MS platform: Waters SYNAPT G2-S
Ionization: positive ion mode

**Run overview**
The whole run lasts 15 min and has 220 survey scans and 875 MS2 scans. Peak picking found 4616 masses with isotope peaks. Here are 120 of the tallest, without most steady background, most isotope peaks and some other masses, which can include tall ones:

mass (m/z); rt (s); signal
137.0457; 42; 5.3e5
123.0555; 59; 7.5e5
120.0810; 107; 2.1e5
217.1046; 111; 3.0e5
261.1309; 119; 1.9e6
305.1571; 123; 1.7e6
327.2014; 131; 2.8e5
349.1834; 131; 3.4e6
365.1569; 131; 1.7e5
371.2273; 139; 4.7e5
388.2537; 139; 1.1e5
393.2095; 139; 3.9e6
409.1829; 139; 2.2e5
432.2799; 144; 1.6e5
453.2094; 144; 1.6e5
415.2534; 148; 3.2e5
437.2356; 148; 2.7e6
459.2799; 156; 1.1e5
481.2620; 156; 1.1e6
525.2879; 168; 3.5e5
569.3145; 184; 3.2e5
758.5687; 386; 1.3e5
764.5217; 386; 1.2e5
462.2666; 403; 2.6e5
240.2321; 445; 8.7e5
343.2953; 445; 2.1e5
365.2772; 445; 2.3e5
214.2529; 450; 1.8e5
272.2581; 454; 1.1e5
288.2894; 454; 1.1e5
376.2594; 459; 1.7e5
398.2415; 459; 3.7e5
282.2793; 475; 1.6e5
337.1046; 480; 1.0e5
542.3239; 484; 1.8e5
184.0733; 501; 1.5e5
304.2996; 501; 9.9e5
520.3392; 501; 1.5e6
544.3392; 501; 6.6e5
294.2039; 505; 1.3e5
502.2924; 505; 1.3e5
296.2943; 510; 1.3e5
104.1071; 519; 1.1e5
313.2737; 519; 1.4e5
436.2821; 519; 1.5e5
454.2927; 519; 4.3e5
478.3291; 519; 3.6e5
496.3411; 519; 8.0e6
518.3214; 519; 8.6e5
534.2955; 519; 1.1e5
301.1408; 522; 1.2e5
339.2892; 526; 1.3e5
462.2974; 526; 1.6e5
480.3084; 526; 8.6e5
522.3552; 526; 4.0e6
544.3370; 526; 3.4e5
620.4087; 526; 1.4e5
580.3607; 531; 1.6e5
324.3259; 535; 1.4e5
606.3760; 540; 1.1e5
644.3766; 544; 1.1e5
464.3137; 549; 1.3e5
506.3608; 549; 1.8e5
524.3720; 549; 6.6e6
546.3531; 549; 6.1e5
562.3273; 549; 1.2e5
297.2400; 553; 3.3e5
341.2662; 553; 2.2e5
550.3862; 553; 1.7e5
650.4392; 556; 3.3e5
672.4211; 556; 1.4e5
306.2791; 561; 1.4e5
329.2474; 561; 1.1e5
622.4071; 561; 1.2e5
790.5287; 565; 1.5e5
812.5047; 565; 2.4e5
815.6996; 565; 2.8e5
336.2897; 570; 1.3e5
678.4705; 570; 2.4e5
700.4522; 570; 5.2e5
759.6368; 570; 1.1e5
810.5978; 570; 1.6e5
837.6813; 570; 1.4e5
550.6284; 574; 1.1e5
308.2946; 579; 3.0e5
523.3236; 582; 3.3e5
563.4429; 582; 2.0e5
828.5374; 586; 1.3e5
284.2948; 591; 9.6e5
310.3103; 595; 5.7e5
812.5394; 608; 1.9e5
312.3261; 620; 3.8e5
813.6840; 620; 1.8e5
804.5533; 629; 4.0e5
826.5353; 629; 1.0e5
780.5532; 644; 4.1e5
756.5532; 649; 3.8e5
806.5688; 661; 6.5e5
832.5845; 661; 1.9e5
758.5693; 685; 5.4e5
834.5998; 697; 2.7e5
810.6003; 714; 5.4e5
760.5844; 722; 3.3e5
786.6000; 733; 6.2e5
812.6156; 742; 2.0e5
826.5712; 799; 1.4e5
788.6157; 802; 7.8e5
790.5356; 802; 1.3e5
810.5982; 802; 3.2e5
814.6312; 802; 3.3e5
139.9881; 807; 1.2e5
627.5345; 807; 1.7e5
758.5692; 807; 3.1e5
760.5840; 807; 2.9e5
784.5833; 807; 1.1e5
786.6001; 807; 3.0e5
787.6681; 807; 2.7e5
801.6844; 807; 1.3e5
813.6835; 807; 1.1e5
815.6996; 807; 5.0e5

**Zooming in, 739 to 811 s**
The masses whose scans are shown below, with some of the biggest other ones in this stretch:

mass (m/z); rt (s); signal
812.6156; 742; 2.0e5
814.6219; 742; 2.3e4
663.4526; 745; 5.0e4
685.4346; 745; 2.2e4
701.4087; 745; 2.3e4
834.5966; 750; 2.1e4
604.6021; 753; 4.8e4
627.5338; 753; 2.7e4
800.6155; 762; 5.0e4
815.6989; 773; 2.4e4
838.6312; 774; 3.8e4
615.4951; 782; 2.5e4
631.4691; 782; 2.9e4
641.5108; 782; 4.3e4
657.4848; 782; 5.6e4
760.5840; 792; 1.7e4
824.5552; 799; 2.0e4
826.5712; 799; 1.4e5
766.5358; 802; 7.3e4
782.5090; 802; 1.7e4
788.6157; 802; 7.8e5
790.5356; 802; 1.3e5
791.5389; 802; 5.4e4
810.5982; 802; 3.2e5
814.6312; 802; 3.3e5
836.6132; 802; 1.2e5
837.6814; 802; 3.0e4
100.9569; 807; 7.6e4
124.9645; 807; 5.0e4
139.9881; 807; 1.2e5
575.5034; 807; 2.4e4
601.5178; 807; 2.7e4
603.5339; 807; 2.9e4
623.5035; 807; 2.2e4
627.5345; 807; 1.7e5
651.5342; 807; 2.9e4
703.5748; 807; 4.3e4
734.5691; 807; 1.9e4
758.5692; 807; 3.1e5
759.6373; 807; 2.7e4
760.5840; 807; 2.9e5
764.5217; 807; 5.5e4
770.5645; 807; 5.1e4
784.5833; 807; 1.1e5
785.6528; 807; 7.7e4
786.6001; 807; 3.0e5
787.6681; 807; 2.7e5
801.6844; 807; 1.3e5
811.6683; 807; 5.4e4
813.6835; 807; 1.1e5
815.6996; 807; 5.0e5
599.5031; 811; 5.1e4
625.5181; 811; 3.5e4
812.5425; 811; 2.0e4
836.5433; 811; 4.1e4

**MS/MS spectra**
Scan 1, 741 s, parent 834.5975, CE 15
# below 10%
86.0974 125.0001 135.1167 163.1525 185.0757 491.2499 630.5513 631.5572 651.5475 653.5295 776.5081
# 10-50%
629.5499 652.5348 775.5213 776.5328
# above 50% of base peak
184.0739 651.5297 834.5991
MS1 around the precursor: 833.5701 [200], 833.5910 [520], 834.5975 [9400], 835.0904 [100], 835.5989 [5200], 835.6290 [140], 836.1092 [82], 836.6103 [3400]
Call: Composition C46H86NNaO8P+; not identified further. (p = 0.98) Class: Glycerophospholipids. This ion alone may not settle the call.

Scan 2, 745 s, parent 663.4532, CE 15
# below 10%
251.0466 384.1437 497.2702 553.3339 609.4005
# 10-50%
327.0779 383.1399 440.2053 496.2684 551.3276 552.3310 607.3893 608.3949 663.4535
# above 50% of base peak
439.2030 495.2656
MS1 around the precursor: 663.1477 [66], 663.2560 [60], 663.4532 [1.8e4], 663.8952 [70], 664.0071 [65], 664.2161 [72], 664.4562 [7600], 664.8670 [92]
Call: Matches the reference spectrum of Tris(2,4-di-tert-butylphenyl)phosphate. Formula C42H63O4P, ion [M+H]+, structure c1c(C(C)(C)C)ccc(OP(=O)(Oc2ccc(C(C)(C)C)cc2C(C)(C)C)Oc2ccc(C(C)(C)C)cc2C(C)(C)C)c1C(C)(C)C. Isomers are not excluded. Class: Organic acids and derivatives / Organic phosphoric acids and derivatives.

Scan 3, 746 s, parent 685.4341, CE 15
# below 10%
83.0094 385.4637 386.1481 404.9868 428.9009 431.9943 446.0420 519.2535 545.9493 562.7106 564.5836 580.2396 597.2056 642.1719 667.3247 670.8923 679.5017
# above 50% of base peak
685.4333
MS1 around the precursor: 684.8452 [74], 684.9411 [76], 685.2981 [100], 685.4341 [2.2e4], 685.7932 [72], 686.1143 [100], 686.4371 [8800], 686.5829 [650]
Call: Comes out with scan 2, and the two masses fit one molecule, C42H63O4P, as [M+H]+ there and [M+Na]+ here. So this ion is probably C42H63NaO4P+.

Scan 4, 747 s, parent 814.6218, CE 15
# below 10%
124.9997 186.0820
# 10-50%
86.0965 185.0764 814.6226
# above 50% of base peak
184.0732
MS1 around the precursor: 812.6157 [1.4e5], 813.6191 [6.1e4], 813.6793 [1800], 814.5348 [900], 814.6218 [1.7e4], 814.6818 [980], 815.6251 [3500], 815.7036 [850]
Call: Probably PC 38:3, C46H86NO8P, as [M+H]+. What was isolated is the M+2 isotope of that ion. (p = 0.81)

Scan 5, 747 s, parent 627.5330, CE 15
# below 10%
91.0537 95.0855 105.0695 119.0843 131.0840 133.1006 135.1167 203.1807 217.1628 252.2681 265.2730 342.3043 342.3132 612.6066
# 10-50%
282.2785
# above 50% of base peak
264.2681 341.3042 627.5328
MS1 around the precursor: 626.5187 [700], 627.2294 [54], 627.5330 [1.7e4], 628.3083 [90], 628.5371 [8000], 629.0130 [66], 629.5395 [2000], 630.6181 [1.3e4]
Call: Best ion formula, uncertain: C41H71O4+. The call may need more than this one scan.

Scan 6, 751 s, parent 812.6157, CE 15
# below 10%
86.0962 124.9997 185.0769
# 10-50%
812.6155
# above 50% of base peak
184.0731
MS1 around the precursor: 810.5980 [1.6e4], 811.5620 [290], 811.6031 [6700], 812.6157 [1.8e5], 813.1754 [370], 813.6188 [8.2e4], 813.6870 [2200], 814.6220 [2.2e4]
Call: Level 3: PC 38:3 | C46H86NO8P | [M+H]+.

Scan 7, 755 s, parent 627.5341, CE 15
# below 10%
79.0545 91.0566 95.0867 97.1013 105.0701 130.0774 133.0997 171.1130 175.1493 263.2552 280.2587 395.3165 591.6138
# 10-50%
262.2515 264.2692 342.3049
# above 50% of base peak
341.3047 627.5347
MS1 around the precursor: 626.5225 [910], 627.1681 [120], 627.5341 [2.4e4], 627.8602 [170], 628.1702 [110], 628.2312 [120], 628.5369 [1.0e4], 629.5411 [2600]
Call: Best ion formula, uncertain: C41H71O4+.

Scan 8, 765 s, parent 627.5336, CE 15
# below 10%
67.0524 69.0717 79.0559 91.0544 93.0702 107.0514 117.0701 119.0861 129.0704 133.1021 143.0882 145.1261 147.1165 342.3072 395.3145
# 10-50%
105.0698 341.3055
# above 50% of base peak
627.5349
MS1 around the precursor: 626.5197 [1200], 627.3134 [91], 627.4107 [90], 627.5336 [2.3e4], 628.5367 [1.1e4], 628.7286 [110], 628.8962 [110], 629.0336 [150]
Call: Best ion formula, uncertain: C41H71O4+.

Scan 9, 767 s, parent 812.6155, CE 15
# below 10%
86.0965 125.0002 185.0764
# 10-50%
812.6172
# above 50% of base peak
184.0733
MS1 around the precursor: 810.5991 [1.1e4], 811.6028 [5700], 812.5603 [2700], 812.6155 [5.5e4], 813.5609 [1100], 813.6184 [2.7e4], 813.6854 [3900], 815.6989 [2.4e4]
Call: Lipid: PC 38:3 (C46H86NO8P, [M+H]+).

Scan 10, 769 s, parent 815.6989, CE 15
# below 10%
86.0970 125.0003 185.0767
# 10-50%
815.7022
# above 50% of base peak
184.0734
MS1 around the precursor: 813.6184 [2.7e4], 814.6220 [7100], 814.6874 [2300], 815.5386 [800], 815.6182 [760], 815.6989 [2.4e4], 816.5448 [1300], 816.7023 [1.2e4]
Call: sphingomyelin; SM 42:1;O2; C47H95N2O6P; [M+H]+.

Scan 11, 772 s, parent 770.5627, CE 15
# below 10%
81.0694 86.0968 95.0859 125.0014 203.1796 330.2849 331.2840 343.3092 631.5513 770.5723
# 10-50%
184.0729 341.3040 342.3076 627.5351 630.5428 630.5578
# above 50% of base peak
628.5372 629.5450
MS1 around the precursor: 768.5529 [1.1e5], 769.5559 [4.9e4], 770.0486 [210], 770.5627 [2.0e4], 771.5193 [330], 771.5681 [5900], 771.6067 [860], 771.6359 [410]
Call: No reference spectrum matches. No confident formula. Mass differences fit C2H8NO4P to 629.5450.

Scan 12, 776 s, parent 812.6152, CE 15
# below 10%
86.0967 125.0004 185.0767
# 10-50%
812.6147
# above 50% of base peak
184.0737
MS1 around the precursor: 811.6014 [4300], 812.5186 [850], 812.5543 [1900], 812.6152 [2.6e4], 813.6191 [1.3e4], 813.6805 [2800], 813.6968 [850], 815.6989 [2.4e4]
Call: [M+H]+ of PC 38:3, C46H86NO8P. (p = 0.97)

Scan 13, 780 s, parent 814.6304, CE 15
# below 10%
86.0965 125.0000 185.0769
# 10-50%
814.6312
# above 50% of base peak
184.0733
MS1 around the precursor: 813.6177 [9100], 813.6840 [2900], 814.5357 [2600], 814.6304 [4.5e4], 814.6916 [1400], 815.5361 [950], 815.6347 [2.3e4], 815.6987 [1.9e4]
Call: Level 3: PC 38:2 | C46H88NO8P | [M+H]+. Only the total of carbons and double bonds is known.

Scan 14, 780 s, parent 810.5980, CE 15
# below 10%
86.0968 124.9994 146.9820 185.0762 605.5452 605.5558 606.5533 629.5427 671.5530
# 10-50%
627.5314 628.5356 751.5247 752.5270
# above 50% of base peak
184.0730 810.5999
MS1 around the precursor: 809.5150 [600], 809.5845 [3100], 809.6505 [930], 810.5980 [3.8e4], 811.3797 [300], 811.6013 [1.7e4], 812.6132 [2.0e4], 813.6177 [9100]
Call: Composition C44H86NNaO8P+; not identified further. (p = 0.95) Class: Glycerophospholipids.

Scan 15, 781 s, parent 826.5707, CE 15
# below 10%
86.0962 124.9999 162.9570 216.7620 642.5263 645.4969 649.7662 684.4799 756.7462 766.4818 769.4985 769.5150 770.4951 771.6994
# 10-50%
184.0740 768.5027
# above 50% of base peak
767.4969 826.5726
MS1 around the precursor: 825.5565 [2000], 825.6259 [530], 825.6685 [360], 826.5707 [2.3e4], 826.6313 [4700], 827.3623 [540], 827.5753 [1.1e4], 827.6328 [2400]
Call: Comes out with scan 14, and the two masses fit one molecule, C44H86NO8P, as [M+Na]+ there and [M+K]+ here. Going by this scan only: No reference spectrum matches. No confident formula. Mass differences fit C3H9N to 767.4969.

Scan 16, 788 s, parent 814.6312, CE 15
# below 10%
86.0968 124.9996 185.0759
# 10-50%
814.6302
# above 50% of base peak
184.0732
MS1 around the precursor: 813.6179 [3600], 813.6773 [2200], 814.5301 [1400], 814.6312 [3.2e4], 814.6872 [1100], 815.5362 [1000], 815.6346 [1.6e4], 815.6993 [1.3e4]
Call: phosphatidylcholine; PC 38:2; C46H88NO8P; [M+H]+.

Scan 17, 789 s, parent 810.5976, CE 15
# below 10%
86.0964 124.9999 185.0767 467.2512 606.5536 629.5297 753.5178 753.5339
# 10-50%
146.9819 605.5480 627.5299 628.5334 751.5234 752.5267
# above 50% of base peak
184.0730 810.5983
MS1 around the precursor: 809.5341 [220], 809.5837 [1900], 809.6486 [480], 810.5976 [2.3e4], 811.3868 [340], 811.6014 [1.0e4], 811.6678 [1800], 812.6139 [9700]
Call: Composition C44H86NNaO8P+; not identified further. (p = 0.95) Class: Glycerophospholipids.

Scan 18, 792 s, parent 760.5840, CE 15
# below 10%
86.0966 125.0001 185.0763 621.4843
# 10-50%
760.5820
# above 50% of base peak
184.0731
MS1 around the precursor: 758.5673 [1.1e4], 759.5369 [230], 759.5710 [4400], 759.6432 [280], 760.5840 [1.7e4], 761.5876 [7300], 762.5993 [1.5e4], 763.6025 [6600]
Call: PC 34:1, C42H82NO8P, [M+H]+; phosphatidylcholine by its class-specific fragments.

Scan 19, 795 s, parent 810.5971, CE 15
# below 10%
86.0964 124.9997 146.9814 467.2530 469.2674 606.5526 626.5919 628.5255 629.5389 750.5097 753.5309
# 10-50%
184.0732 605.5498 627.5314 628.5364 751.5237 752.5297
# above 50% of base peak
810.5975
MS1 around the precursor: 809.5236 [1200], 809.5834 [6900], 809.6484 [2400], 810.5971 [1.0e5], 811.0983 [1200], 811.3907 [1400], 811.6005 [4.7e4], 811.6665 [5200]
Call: Composition C44H86NNaO8P+; not identified further. (p = 0.95) Class: Glycerophospholipids.

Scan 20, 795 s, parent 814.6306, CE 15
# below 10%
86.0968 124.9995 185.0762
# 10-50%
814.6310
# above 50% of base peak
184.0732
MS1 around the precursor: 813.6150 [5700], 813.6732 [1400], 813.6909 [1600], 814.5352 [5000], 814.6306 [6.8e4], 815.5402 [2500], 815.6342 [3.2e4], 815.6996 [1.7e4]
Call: PC 38:2, C46H88NO8P, [M+H]+; phosphatidylcholine by its class-specific fragments.

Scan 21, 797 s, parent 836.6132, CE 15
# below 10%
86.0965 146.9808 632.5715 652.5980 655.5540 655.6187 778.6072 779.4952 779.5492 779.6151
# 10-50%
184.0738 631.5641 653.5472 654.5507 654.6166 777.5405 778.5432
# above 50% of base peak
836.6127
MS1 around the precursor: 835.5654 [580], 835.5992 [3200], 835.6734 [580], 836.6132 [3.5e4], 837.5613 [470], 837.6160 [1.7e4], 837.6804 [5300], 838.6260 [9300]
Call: This mass peaks at the same time as that of scan 13, and together they fit one molecule, C46H88NO8P, as [M+H]+ there and [M+Na]+ here. That would make the ion C46H88NNaO8P+.

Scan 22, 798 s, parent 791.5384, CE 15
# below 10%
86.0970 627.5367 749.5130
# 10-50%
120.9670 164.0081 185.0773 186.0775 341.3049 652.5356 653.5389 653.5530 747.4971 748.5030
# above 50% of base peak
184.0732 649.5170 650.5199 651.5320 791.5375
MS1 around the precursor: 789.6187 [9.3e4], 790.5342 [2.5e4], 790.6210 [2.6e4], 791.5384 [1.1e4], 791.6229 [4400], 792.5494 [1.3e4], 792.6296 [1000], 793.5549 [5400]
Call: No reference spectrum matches. No confident formula. Mass differences fit C2H8NO4P to 650.5199.

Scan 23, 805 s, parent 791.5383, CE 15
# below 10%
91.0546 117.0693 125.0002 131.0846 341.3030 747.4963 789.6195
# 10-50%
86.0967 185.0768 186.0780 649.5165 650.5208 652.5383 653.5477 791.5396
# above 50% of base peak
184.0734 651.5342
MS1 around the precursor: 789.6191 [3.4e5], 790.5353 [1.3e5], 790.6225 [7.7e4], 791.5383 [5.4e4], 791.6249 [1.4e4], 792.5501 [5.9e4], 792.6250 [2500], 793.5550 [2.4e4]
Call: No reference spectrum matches. No confident formula. Mass differences fit C2H8NO4P to 650.5208.

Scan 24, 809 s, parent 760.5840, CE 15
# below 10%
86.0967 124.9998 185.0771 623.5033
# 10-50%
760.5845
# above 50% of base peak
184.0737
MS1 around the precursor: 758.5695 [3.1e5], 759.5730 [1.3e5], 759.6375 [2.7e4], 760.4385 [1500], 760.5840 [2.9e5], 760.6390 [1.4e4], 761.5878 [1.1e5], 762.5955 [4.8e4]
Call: Lipid: PC 34:1 (C42H82NO8P, [M+H]+). Only the total of carbons and double bonds is known.

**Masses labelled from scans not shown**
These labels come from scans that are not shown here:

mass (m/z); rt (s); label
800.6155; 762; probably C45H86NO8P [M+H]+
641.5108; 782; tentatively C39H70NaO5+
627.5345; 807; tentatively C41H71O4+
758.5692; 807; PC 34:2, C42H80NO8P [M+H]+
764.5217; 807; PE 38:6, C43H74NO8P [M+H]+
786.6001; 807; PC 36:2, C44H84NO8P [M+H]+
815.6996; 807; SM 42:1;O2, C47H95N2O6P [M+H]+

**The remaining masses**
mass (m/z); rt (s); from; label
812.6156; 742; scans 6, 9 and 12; PC 38:3, C46H86NO8P [M+H]+
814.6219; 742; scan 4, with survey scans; probably an isotope peak of 812.6156
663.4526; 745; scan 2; putatively Tris(2,4-di-tert-butylphenyl)phosphate, C42H63O4P [M+H]+, usually a lab contaminant
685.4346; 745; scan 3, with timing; probably [M+Na]+ of the molecule that gives 663.4526 (putatively Tris(2,4-di-tert-butylphenyl)phosphate), usually a lab contaminant
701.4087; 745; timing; probably [M+K]+ of the molecule that gives 663.4526 (putatively Tris(2,4-di-tert-butylphenyl)phosphate), usually a lab contaminant
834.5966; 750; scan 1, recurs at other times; probably C46H86NNaO8P+ (perhaps background, or a peak's tail)
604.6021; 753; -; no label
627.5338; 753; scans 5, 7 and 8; tentatively C41H71O4+
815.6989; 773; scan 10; SM 42:1;O2, C47H95N2O6P [M+H]+
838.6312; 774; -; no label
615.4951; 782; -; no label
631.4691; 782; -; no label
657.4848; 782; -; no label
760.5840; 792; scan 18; PC 34:1, C42H82NO8P [M+H]+
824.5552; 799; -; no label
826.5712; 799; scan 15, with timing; probably [M+K]+ of the molecule that gives 810.5982 (C44H86NO8P)
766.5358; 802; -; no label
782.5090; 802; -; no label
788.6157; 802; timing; probably [M+H]+ of the molecule that gives 810.5982 (C44H86NO8P)
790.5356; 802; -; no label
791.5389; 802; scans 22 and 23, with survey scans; probably an isotope peak of 790.5356
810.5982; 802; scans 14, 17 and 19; C44H86NNaO8P+, which with 788.6157 and 826.5712 fits [M+Na]+ of C44H86NO8P
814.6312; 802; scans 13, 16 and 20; PC 38:2, C46H88NO8P [M+H]+
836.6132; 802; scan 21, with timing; probably [M+Na]+ of the molecule that gives 814.6312 (PC 38:2)
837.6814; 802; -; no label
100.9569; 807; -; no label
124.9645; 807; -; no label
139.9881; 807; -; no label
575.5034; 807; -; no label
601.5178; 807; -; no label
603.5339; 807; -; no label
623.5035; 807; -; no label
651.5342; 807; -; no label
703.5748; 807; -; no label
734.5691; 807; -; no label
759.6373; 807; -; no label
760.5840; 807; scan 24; PC 34:1, C42H82NO8P [M+H]+
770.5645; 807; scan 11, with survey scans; probably an isotope peak of 768.5534
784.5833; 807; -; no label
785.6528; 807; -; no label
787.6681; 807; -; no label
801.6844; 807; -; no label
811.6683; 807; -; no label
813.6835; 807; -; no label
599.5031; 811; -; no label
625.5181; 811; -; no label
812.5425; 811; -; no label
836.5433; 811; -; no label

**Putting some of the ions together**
- At 745 s, 3 masses probably come from one molecule, putatively Tris(2,4-di-tert-butylphenyl)phosphate (C42H63O4P), usually a lab contaminant: 663.4526 [M+H]+, 685.4346 [M+Na]+ and 701.4087 [M+K]+.
- At 802 s, 2 masses probably come from one molecule, PC 38:2 (C46H88NO8P): 814.6312 [M+H]+ and 836.6132 [M+Na]+.
- At 802 s, 3 masses probably come from one molecule, C44H86NO8P: 810.5982 [M+Na]+, 788.6157 [M+H]+ and 826.5712 [M+K]+.